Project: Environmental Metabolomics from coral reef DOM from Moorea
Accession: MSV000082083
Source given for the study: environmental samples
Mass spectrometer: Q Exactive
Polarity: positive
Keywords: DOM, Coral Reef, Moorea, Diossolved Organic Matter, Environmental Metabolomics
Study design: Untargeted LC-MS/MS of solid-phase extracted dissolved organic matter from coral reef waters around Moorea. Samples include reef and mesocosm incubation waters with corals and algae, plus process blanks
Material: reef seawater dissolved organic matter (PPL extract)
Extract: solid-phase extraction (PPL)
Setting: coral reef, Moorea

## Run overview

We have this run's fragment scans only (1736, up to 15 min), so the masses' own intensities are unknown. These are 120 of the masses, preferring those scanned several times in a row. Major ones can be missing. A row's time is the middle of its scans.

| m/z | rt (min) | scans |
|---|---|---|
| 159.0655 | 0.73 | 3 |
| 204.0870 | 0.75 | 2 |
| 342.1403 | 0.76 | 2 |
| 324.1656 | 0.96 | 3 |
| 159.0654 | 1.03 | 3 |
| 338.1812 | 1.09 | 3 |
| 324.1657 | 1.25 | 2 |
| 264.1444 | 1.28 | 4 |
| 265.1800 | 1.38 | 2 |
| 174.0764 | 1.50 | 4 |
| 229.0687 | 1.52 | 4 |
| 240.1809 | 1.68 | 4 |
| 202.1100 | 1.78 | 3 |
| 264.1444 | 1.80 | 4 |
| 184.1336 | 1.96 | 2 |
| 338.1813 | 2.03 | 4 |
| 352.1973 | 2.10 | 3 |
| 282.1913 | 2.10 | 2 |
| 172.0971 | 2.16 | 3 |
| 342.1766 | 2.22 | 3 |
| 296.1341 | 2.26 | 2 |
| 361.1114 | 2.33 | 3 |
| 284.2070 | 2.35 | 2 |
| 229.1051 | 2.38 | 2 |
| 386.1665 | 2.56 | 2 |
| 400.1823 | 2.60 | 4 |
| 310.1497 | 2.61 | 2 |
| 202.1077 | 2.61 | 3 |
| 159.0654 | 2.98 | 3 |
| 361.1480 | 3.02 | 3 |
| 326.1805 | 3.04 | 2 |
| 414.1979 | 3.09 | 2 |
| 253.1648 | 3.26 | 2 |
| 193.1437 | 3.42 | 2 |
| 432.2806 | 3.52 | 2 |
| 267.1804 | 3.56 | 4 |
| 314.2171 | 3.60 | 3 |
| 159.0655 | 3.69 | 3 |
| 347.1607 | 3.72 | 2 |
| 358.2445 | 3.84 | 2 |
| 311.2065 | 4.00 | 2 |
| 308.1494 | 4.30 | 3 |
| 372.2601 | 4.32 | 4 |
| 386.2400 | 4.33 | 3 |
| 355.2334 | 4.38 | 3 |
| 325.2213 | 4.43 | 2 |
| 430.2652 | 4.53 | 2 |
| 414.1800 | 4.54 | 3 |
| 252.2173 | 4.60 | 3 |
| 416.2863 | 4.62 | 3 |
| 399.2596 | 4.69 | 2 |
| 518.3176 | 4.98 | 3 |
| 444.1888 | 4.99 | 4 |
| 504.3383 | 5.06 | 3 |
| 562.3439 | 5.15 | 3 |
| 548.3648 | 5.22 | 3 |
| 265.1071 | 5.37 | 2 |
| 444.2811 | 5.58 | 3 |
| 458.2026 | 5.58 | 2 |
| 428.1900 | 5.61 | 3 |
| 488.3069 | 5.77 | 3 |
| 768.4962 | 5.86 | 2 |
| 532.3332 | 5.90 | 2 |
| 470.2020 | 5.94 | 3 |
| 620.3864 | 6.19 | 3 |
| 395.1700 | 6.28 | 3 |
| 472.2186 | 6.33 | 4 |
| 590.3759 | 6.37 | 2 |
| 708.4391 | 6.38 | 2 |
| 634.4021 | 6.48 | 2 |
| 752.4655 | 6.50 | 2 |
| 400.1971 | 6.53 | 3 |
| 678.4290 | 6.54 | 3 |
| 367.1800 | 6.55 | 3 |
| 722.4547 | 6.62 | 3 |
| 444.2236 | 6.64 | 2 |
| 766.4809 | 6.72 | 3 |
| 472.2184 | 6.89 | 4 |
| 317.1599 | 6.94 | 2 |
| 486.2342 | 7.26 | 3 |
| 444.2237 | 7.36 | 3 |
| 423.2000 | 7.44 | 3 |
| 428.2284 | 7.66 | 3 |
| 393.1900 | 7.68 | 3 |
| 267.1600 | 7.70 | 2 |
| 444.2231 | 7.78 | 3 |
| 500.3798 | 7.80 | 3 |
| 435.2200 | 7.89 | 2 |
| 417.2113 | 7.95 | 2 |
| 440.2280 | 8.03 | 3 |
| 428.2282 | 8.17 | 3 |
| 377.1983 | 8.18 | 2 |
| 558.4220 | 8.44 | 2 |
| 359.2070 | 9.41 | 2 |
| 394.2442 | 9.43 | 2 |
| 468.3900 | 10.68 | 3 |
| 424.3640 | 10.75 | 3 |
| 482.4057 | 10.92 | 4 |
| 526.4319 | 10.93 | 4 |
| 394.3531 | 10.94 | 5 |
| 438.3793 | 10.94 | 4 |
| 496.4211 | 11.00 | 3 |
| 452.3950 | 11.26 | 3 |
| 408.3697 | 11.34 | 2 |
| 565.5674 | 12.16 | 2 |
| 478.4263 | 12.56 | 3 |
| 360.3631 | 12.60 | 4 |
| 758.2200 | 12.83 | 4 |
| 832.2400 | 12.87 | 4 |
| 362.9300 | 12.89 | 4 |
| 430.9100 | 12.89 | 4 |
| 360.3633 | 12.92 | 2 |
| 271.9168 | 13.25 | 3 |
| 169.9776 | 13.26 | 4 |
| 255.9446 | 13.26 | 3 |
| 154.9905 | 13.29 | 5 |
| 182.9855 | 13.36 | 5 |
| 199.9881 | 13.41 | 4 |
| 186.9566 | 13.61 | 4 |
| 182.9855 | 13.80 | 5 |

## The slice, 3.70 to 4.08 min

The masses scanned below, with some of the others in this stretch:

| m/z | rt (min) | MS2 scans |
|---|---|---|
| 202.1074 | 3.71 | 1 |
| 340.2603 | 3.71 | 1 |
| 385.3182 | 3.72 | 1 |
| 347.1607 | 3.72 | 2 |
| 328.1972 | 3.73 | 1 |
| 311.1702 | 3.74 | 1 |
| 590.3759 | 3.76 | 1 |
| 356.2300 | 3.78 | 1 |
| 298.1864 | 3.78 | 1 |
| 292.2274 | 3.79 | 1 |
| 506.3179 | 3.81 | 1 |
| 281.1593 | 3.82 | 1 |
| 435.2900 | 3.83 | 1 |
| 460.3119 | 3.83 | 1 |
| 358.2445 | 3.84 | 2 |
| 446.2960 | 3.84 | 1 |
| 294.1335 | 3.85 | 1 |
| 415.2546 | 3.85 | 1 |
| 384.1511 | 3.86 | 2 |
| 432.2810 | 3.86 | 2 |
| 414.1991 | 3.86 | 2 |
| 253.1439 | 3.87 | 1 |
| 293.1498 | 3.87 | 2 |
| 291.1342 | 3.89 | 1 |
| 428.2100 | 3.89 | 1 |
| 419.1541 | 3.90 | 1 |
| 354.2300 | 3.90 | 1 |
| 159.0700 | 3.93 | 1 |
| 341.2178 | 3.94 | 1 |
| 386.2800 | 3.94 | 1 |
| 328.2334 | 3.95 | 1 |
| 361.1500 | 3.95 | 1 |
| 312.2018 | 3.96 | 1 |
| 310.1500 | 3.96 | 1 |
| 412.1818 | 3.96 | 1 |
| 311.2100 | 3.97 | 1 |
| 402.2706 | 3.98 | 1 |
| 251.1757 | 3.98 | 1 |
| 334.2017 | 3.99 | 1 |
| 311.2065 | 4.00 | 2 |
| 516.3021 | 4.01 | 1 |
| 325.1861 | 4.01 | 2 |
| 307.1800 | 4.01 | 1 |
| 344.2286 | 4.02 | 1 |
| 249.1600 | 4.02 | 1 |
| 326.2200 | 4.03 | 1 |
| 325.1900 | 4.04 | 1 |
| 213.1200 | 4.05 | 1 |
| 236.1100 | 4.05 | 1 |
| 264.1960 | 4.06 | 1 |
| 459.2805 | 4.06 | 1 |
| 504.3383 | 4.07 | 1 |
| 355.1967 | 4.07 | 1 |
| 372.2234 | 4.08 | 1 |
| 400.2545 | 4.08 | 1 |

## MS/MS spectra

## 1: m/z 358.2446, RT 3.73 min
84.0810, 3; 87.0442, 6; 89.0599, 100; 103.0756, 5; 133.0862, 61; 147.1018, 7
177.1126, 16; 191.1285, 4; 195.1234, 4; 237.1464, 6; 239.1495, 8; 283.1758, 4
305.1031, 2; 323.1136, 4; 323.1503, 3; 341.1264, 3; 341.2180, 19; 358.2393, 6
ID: C15H36NO8+; most likely C15H32O8 as [M+NH4]+. No structure assigned. (p = 0.95). Class: Organooxygen compounds.
Peaks:
- 341.2180 C15H33O8+ (loss of NH3)
- 239.1495 C10H23O6+
- 195.1234 C8H19O5+
- 177.1126 C8H17O4+
- 147.1018 C7H15O3+
- 133.0862 C6H13O3+
- 103.0756 C5H11O2+
- 89.0599 C4H9O2+
- 87.0442 C4H7O2+
Ranked candidates for C15H32O8 [M+NH4]+:
- COCCOCCOCCOCCOCCOCCOCCO: 8%
- OCCCOCCOCCOCCOCCOCCOCCO: 5%
- none of these: 87%

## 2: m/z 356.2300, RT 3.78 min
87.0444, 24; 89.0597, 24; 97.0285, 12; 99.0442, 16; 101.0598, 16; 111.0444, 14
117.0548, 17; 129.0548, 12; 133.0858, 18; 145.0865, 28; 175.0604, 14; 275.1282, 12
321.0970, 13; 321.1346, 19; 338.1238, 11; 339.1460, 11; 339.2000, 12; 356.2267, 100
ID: C15H34NO8+; most likely C15H30O8 as [M+NH4]+. No structure assigned. A better scan would help confirm this. (p = 0.80).
Peaks:
- 356.2267 C15H34NO8+ precursor
- 175.0604 C7H11O5+
- 145.0865 C7H13O3+
- 133.0858 C6H13O3+
- 129.0548 C6H9O3+
- 117.0548 C5H9O3+
- 111.0444 C6H7O2+
- 101.0598 C5H9O2+
- 99.0442 C5H7O2+
- 97.0285 C5H5O2+
- 89.0597 C4H9O2+
- 87.0444 C4H7O2+

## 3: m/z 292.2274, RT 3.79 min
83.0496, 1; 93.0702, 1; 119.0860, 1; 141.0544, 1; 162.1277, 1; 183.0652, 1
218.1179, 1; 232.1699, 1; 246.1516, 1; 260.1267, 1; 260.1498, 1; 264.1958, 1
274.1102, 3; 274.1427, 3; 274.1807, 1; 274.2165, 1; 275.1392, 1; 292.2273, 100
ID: Tentative composition C18H30NO2+.

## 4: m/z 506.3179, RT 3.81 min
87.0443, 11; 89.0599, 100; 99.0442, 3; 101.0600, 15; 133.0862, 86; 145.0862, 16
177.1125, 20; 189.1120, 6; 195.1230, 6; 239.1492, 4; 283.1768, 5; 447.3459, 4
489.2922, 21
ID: C21H48NO12+; most likely C21H44O12 as [M+NH4]+. No structure assigned. (p = 0.99).
Peaks:
- 489.2922 C21H45O12+ (loss of NH3)
- 239.1492 C10H23O6+
- 195.1230 C8H19O5+
- 189.1120 C9H17O4+
- 177.1125 C8H17O4+
- 145.0862 C7H13O3+
- 133.0862 C6H13O3+
- 101.0600 C5H9O2+
- 89.0599 C4H9O2+
- 87.0443 C4H7O2+
Ranked candidates for C21H44O12 [M+NH4]+:
- OCCOCCOCCOCCOCCOCC(O)COCCOCCOCCOCCO (in silico): 6%
- OCCOCCOCCOCCOCCOCCOCC(O)COCCOCCOCCO (in silico): 6%
- none of these: 88%

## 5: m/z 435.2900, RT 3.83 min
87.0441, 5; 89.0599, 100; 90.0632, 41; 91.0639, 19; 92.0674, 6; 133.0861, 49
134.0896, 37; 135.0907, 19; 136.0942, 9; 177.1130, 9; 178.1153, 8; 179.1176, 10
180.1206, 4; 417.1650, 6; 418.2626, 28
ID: Neutral losses: NH3 to 418.2626. By mass alone: 133.0861 C6H13O3+, 89.0599 C4H9O2+. Commonly read as 133.0861 (polyethylene glycol unit), 89.0599 (polyethylene glycol unit), though other structures fit. Formula: undetermined. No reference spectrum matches.

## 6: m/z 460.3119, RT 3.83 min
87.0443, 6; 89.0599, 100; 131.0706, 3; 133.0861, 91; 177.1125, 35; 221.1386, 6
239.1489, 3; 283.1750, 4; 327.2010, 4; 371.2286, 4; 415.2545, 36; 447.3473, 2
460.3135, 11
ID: Tentatively PEG-10EO, CCOCCOCCOCCOCCOCCOCCOCCOCCOCCO (C20H42O10, [M+NH4]+). (p = 0.55). Class: Organooxygen compounds.
Peaks:
- 460.3135 C20H46NO10+ precursor
- 415.2545 C18H39O10+ (loss of C2H7N)
- 371.2286 C16H35O9+ (loss of C4H11NO)
- 327.2010 C14H31O8+
- 283.1750 C12H27O7+
- 221.1386 C10H21O5+
- 177.1125 C8H17O4+
- 133.0861 C6H13O3+
- 89.0599 C4H9O2+
- 87.0443 C4H7O2+
Ranked candidates for C20H42O10 [M+NH4]+:
- PEG-10EO, CCOCCOCCOCCOCCOCCOCCOCCOCCOCCO: 55%
- none of these: 45%

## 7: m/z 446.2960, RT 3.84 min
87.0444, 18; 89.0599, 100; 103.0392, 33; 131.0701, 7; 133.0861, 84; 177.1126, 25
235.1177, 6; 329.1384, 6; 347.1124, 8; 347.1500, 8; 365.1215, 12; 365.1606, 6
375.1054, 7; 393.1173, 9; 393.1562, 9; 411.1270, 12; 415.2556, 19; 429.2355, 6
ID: C19H44NO10+; most likely C19H40O10 as [M+NH4]+. No structure assigned. (p = 0.81). Class: Organooxygen compounds.
Peaks:
- 415.2556 C18H39O10+ (loss of CH5N)
- 235.1177 C10H19O6+
- 177.1126 C8H17O4+
- 133.0861 C6H13O3+
- 131.0701 C6H11O3+
- 103.0392 C4H7O3+
- 89.0599 C4H9O2+
- 87.0444 C4H7O2+
Ranked candidates for C19H40O10 [M+NH4]+:
- nonaethylene glycol monomethyl ether, COCCOCCOCCOCCOCCOCCOCCOCCOCCO: 46%
- none of these: 54%

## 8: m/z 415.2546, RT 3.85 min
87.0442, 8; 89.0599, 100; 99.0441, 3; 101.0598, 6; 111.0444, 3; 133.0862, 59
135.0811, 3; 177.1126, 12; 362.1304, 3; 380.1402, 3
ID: Likely Nonaethylene glycol, OCCOCCOCCOCCOCCOCCOCCOCCOCCO (C18H38O10, [M+H]+). (p = 0.90). Class: Organooxygen compounds.
Peaks:
- 177.1126 C8H17O4+ (piece *CCOCCOCCOCCO)
- 133.0862 C6H13O3+ (piece *CCOCCOCCO)
- 101.0598 C5H9O2+
- 89.0599 C4H9O2+ (piece *CCOCCO)
- 87.0442 C4H7O2+
Ranked candidates for C18H38O10 [M+H]+:
- Nonaethylene glycol, OCCOCCOCCOCCOCCOCCOCCOCCOCCO: 90%
- none of these: 10%

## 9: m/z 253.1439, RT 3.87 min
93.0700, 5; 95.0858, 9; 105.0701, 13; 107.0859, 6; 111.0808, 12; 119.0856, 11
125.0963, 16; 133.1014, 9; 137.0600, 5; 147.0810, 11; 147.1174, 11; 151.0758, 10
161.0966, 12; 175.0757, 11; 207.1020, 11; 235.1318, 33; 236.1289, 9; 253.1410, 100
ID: Neutral losses: C2H6O to 207.1020, C6H10O4 to 107.0859. By mass alone: 147.1174 C11H15+, 133.1014 C10H13+, 125.0963 C8H13O+, 119.0856 C9H11+, 111.0808 C7H11O+, 107.0859 C8H11+, 105.0701 C8H9+, 95.0858 C7H11+, 93.0700 C7H9+. Formula: undetermined. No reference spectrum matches.

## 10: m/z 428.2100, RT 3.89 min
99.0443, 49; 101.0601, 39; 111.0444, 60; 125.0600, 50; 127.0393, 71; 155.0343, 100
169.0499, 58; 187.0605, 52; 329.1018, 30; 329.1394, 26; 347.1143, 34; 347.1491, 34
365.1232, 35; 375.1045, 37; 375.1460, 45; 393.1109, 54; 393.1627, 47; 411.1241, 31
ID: By mass alone: 169.0499 C8H9O4+, 155.0343 C7H7O4+, 127.0393 C6H7O3+, 125.0600 C7H9O2+, 111.0444 C6H7O2+, 101.0601 C5H9O2+, 99.0443 C5H7O2+. Ranked ion formulas (unconfirmed): C21H34NO6S+, score 0.09. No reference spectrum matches.

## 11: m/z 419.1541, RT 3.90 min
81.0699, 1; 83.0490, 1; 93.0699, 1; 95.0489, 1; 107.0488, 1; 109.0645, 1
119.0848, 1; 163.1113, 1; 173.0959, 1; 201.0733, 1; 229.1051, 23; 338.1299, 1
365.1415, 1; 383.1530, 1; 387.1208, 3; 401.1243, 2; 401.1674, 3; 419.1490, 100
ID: By mass alone: 83.0490 C5H7O+. Ranked ion formulas (unconfirmed): C16H28NaO11+, score 0.14. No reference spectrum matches.

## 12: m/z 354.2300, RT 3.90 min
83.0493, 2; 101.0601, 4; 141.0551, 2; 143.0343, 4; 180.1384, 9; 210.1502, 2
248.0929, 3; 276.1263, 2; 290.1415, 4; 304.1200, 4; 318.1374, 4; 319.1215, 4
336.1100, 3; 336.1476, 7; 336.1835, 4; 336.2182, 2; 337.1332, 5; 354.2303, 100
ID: By mass alone: 141.0551 C7H9O3+, 101.0601 C5H9O2+, 83.0493 C5H7O+. Formula: undetermined. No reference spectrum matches.

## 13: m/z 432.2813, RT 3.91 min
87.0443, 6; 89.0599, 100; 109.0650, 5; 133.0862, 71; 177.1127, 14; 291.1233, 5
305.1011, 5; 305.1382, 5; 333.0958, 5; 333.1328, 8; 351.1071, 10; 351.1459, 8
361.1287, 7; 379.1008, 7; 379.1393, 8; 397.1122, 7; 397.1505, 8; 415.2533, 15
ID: Appears at about the same time as scan 8, and the two masses fit one molecule, C18H38O10, as [M+H]+ there and [M+NH4]+ here. [M+NH4]+ of C18H38O10; probably Nonaethylene glycol, OCCOCCOCCOCCOCCOCCOCCOCCOCCO or a near isomer. (p = 0.83). Class: Organooxygen compounds.
Peaks:
- 415.2533 C18H39O10+ (loss of NH3)
- 177.1127 C8H17O4+
- 133.0862 C6H13O3+
- 109.0650 C7H9O+
- 89.0599 C4H9O2+
- 87.0443 C4H7O2+
Ranked candidates for C18H38O10 [M+NH4]+:
- Nonaethylene glycol, OCCOCCOCCOCCOCCOCCOCCOCCOCCO: 46%
- none of these: 54%

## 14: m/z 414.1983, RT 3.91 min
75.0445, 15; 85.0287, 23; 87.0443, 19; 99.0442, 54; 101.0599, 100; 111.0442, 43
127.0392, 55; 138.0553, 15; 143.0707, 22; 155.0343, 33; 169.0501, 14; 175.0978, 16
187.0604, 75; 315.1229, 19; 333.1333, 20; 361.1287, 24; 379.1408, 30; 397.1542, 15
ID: C16H32NO11+; most likely C16H28O11 as [M+NH4]+. No structure assigned. (p = 0.83).
Peaks:
- 187.0604 C8H11O5+
- 169.0501 C8H9O4+
- 155.0343 C7H7O4+
- 143.0707 C7H11O3+
- 127.0392 C6H7O3+
- 111.0442 C6H7O2+
- 101.0599 C5H9O2+
- 99.0442 C5H7O2+
- 87.0443 C4H7O2+
- 85.0287 C4H5O2+
- 75.0445 C3H7O2+

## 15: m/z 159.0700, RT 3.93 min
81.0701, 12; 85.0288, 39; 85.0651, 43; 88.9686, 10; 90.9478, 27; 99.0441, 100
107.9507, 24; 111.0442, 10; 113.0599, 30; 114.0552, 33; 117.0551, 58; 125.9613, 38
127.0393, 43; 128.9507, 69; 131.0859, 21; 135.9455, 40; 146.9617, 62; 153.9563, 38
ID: Reads as inorganic or metal-containing ion. A better scan would help confirm this. (p = 0.78)

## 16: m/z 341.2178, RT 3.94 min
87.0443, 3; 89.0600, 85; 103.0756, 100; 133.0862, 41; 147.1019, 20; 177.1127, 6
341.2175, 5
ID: Tentatively COCCOCCOCCOCCOCCOCCOCCO (C15H32O8, [M+H]+). (p = 0.70). Class: Organooxygen compounds.
Peaks:
- 341.2175 C15H33O8+ precursor
- 177.1127 C8H17O4+
- 147.1019 C7H15O3+
- 133.0862 C6H13O3+
- 103.0756 C5H11O2+
- 89.0600 C4H9O2+
Ranked candidates for C15H32O8 [M+H]+:
- COCCOCCOCCOCCOCCOCCOCCO: 70%
- none of these: 30%

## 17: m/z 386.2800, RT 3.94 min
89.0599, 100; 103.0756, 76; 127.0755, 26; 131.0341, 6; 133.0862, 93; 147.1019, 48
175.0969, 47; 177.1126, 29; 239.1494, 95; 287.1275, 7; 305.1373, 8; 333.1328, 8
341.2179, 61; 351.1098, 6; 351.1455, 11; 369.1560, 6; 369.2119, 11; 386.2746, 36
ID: By mass alone: 147.1019 C7H15O3+, 133.0862 C6H13O3+, 127.0755 C7H11O2+, 103.0756 C5H11O2+, 89.0599 C4H9O2+. Commonly read as 133.0862 (polyethylene glycol unit), 89.0599 (polyethylene glycol unit), though other structures fit. Formula: undetermined. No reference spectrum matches.

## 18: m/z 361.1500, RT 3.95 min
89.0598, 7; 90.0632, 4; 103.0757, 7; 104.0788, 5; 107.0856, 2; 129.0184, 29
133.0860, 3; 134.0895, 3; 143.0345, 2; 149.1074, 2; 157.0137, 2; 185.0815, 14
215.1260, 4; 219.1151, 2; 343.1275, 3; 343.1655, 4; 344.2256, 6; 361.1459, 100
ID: By mass alone: 157.0137 C6H5O5+, 149.1074 C9H13N2+, 133.0860 C6H13O3+, 107.0856 C8H11+, 103.0757 C5H11O2+, 89.0598 C4H9O2+. Commonly read as 89.0598 (polyethylene glycol unit), though other structures fit. Ranked ion formulas (unconfirmed): C16H25O9+, score 0.29. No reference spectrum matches.

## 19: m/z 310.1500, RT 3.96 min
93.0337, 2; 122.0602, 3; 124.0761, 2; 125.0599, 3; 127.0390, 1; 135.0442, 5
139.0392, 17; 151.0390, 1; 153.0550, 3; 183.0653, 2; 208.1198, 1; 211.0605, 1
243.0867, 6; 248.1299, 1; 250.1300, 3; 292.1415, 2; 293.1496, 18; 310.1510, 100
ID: C12H24NO8+; most likely C12H20O8 as [M+NH4]+. No structure assigned. (p = 0.92).
Peaks:
- 310.1510 C12H24NO8+ precursor
- 250.1300 C10H20NO6+ (loss of C2H4O2)
- 243.0867 C11H15O6+
- 211.0605 C10H11O5+
- 183.0653 C9H11O4+
- 153.0550 C8H9O3+
- 151.0390 C8H7O3+
- 139.0392 C7H7O3+
- 135.0442 C8H7O2+
- 127.0390 C6H7O3+
- 125.0599 C7H9O2+
- 93.0337 C6H5O+

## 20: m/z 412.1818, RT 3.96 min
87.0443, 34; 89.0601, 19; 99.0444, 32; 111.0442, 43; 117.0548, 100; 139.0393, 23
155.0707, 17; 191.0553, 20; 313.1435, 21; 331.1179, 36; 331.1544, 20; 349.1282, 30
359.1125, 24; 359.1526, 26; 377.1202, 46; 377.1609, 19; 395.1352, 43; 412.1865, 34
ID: By mass alone: 155.0707 C8H11O3+, 139.0393 C7H7O3+, 117.0548 C5H9O3+, 111.0442 C6H7O2+, 99.0444 C5H7O2+, 89.0601 C4H9O2+, 87.0443 C4H7O2+. Commonly read as 89.0601 (polyethylene glycol unit), though other structures fit. Formula: undetermined. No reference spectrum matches.

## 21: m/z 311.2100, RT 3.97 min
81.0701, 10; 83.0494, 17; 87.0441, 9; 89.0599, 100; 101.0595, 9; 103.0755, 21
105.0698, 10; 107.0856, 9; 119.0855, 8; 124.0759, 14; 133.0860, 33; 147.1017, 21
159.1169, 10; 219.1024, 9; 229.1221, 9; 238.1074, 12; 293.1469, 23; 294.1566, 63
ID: By mass alone: 159.1169 C12H15+, 147.1017 C7H15O3+, 133.0860 C6H13O3+, 124.0759 C7H10NO+, 119.0855 C9H11+, 107.0856 C8H11+, 105.0698 C8H9+, 103.0755 C5H11O2+, 89.0599 C4H9O2+, 87.0441 C4H7O2+, 83.0494 C5H7O+, 81.0701 C6H9+. Commonly read as 133.0860 (polyethylene glycol unit), 89.0599 (polyethylene glycol unit), though other structures fit. Formula: undetermined. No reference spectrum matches.

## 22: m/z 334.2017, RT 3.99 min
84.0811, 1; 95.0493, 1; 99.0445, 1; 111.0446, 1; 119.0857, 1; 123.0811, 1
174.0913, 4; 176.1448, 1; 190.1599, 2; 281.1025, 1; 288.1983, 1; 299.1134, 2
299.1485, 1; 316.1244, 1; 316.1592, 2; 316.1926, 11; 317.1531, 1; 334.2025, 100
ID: C19H28NO4+; most likely C19H27NO4 as [M+H]+. No structure assigned. (p = 0.79).
Peaks:
- 334.2025 C19H28NO4+ precursor
- 316.1926 C19H26NO3+ (loss of H2O)
- 190.1599 C13H20N+
- 174.0913 C11H12NO+
- 123.0811 C8H11O+
- 119.0857 C9H11+
- 111.0446 C6H7O2+
- 99.0445 C5H7O2+
- 95.0493 C6H7O+
- 84.0811 C5H10N+

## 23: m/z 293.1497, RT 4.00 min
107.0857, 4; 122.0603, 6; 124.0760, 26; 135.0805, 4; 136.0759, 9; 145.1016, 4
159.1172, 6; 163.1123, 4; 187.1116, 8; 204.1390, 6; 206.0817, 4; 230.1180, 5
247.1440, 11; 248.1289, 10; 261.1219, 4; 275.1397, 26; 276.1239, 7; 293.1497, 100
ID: C15H21N2O4+; most likely C15H20N2O4 as [M+H]+. No structure assigned. (p = 0.85).
Peaks:
- 293.1497 C15H21N2O4+ precursor
- 276.1239 C15H18NO4+ (loss of NH3)
- 275.1397 C15H19N2O3+ (loss of H2O)
- 248.1289 C14H18NO3+ (loss of CH3NO)
- 247.1440 C14H19N2O2+ (loss of CH2O2)
- 230.1180 C14H16NO2+ (loss of CH5NO2)
- 206.0817 C11H12NO3+ (loss of C4H9NO)
- 204.1390 C13H18NO+ (loss of C2H3NO3)
- 187.1116 C13H15O+
- 163.1123 C11H15O+
- 159.1172 C12H15+
- 145.1016 C11H13+
- 136.0759 C8H10NO+
- 135.0805 C9H11O+
- 124.0760 C7H10NO+
- 122.0603 C7H8NO+
- 107.0857 C8H11+

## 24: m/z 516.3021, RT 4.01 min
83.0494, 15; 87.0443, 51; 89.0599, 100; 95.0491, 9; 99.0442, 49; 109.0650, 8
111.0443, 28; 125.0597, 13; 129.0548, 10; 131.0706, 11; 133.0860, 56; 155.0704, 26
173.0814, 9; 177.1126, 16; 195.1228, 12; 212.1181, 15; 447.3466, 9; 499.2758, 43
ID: Tentative composition C22H46NO12+. (p = 0.69).
Peaks:
- 499.2758 C22H43O12+ (loss of NH3)
- 195.1228 C8H19O5+
- 177.1126 C8H17O4+
- 173.0814 C8H13O4+
- 155.0704 C8H11O3+
- 133.0860 C6H13O3+
- 131.0706 C6H11O3+
- 129.0548 C6H9O3+
- 125.0597 C7H9O2+
- 111.0443 C6H7O2+
- 109.0650 C7H9O+
- 99.0442 C5H7O2+
- 95.0491 C6H7O+
- 89.0599 C4H9O2+
- 87.0443 C4H7O2+
- 83.0494 C5H7O+
Ranked candidates for C22H42O12 [M+NH4]+:
- OCCOCCOCCOCCOC1COC2C(OCCOCCOCCOCCO)COC12: 28%
- O=C(CCCCC(=O)OCCOCCOCCOCCO)OCCOCCOCCOCCO: 6%
- OCCOCCOCCOCCOCCOC1COC2C(OCCOCCOCCO)COC12 (in silico): 3%
- none of these: 63%

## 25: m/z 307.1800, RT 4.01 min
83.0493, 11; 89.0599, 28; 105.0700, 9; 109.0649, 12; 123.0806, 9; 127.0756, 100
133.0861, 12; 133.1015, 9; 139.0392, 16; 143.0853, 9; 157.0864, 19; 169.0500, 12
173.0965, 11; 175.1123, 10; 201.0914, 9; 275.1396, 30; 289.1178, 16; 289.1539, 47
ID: By mass alone: 157.0864 C8H13O3+, 143.0853 C11H11+, 133.1015 C10H13+, 133.0861 C6H13O3+, 127.0756 C7H11O2+, 123.0806 C8H11O+, 109.0649 C7H9O+, 105.0700 C8H9+, 89.0599 C4H9O2+, 83.0493 C5H7O+. Commonly read as 89.0599 (polyethylene glycol unit), though other structures fit. Formula: undetermined. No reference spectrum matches.

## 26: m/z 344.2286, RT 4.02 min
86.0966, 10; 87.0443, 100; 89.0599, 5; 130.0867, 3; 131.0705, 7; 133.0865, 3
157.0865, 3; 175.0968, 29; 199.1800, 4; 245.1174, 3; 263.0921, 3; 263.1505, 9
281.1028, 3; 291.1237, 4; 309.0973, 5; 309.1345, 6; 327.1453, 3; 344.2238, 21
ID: Tentatively heptaethylene glycol, OCCOCCOCCOCCOCCOCCOCCO (C14H30O8, [M+NH4]+). (p = 0.68).
Peaks:
- 175.0968 C8H15O4+
- 131.0705 C6H11O3+
- 89.0599 C4H9O2+
- 87.0443 C4H7O2+
Ranked candidates for C14H30O8 [M+NH4]+:
- heptaethylene glycol, OCCOCCOCCOCCOCCOCCOCCO: 68%
- none of these: 32%

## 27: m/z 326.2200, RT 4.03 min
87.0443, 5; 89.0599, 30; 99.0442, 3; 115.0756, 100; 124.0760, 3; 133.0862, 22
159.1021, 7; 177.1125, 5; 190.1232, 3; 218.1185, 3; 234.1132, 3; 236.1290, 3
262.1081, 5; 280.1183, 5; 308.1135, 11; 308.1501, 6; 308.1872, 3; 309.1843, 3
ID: By mass alone: 133.0862 C6H13O3+, 115.0756 C6H11O2+, 89.0599 C4H9O2+, 87.0443 C4H7O2+. Commonly read as 133.0862 (polyethylene glycol unit), 89.0599 (polyethylene glycol unit), though other structures fit. Formula: undetermined. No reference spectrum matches.

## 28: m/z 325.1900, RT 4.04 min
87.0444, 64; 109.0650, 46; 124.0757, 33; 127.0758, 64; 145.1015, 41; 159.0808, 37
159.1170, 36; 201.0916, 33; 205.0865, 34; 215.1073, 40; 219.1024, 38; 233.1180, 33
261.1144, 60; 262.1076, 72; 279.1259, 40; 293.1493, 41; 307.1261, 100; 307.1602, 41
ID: By mass alone: 159.1170 C12H15+, 145.1015 C11H13+, 127.0758 C7H11O2+, 124.0757 C7H10NO+, 109.0650 C7H9O+, 87.0444 C4H7O2+. Formula: undetermined. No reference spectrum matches.

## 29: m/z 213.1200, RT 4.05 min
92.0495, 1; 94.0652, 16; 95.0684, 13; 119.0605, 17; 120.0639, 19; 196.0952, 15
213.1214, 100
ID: Formula: undetermined. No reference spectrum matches.

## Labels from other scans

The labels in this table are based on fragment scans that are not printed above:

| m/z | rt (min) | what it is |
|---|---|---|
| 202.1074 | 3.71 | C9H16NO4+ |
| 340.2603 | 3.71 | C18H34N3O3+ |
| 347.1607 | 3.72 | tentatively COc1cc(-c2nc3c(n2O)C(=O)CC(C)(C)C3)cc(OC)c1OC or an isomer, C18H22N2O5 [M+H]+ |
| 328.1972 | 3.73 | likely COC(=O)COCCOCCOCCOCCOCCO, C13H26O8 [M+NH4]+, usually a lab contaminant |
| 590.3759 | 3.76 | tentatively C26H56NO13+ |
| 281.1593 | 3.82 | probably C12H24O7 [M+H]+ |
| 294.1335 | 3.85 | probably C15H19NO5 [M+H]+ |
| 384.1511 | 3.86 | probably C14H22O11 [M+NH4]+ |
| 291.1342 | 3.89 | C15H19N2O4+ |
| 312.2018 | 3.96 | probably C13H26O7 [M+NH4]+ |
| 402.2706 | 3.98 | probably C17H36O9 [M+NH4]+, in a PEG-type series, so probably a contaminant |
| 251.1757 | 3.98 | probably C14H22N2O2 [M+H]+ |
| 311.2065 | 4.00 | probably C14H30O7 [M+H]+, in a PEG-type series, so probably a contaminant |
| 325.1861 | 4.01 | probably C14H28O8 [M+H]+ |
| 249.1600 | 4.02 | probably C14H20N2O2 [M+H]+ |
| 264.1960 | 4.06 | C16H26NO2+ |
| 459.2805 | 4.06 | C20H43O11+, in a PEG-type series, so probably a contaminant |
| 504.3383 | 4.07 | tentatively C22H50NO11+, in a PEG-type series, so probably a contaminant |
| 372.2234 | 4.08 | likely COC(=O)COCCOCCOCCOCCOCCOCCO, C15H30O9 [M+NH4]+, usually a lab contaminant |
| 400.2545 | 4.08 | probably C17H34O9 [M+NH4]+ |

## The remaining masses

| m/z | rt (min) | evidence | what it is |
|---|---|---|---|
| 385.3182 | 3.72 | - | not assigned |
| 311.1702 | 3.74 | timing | probably [M+H]+ of the molecule that gives 328.1972 (likely COC(=O)COCCOCCOCCOCCOCCO), usually a lab contaminant |
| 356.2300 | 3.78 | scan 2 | probably C15H30O8 [M+NH4]+ |
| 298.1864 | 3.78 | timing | probably [M+NH4]+ of the molecule that gives 281.1593 (C12H24O7) |
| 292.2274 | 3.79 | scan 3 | tentatively C18H30NO2+ |
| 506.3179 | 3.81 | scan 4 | probably C21H44O12 [M+NH4]+ |
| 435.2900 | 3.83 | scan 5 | not assigned |
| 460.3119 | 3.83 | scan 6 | tentatively PEG-10EO, C20H42O10 [M+NH4]+, usually a lab contaminant |
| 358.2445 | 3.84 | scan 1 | probably C15H32O8 [M+NH4]+, in a PEG-type series, so probably a contaminant |
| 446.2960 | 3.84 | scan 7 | probably C19H40O10 [M+NH4]+, in a PEG-type series, so probably a contaminant |
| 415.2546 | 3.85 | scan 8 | likely Nonaethylene glycol, C18H38O10 [M+H]+, usually a lab contaminant |
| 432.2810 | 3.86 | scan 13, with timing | probably [M+NH4]+ of the molecule that gives 415.2546 (likely Nonaethylene glycol), usually a lab contaminant |
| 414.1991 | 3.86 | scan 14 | probably C16H28O11 [M+NH4]+ |
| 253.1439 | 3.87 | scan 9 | not assigned |
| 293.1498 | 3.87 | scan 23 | probably C15H20N2O4 [M+H]+ |
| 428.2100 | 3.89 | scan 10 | not assigned |
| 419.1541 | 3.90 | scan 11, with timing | probably [M+Na]+ of the molecule that gives 414.1991 (C16H28O11) |
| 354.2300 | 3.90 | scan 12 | not assigned |
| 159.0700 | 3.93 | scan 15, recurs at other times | probably an inorganic or metal-containing ion (perhaps background, or a peak's tail) |
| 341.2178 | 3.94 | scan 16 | tentatively COCCOCCOCCOCCOCCOCCOCCO, C15H32O8 [M+H]+, usually a lab contaminant |
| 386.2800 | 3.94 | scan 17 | not assigned |
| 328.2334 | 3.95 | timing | probably [M+NH4]+ of the molecule that gives 311.2065 (C14H30O7), in a PEG-type series, so probably a contaminant |
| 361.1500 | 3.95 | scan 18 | not assigned |
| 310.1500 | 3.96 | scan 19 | probably C12H20O8 [M+NH4]+ |
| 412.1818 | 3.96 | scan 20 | not assigned |
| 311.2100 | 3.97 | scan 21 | not assigned |
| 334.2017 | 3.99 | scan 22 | probably C19H27NO4 [M+H]+ |
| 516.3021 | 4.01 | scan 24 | tentatively C22H46NO12+ |
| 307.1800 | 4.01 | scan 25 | not assigned |
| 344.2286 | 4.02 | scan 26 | tentatively heptaethylene glycol, C14H30O8 [M+NH4]+, usually a lab contaminant |
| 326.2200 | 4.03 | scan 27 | not assigned |
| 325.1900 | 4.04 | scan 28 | not assigned |
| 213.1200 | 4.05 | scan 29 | not assigned |
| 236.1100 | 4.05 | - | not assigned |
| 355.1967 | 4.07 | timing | probably [M+H]+ of the molecule that gives 372.2234 (likely COC(=O)COCCOCCOCCOCCOCCOCCO), usually a lab contaminant |

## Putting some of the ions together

- At 3.73 min, 2 masses probably come from one molecule, likely COC(=O)COCCOCCOCCOCCOCCO (C13H26O8), usually a lab contaminant: 328.1972 [M+NH4]+ and 311.1702 [M+H]+.
- At 3.82 min, 2 masses probably come from one molecule, C12H24O7: 281.1593 [M+H]+ and 298.1864 [M+NH4]+.
- At 3.85 min, 2 masses probably come from one molecule, likely Nonaethylene glycol (C18H38O10), usually a lab contaminant: 415.2546 [M+H]+ and 432.2810 [M+NH4]+.
- At 3.86 min, 2 masses probably come from one molecule, C16H28O11: 414.1991 [M+NH4]+ and 419.1541 [M+Na]+.
- At 4.00 min, 2 masses probably come from one molecule, C14H30O7, in a PEG-type series, so probably a contaminant: 311.2065 [M+H]+ and 328.2334 [M+NH4]+.
- At 4.08 min, 2 masses probably come from one molecule, likely COC(=O)COCCOCCOCCOCCOCCOCCO (C15H30O9), usually a lab contaminant: 372.2234 [M+NH4]+ and 355.1967 [M+H]+.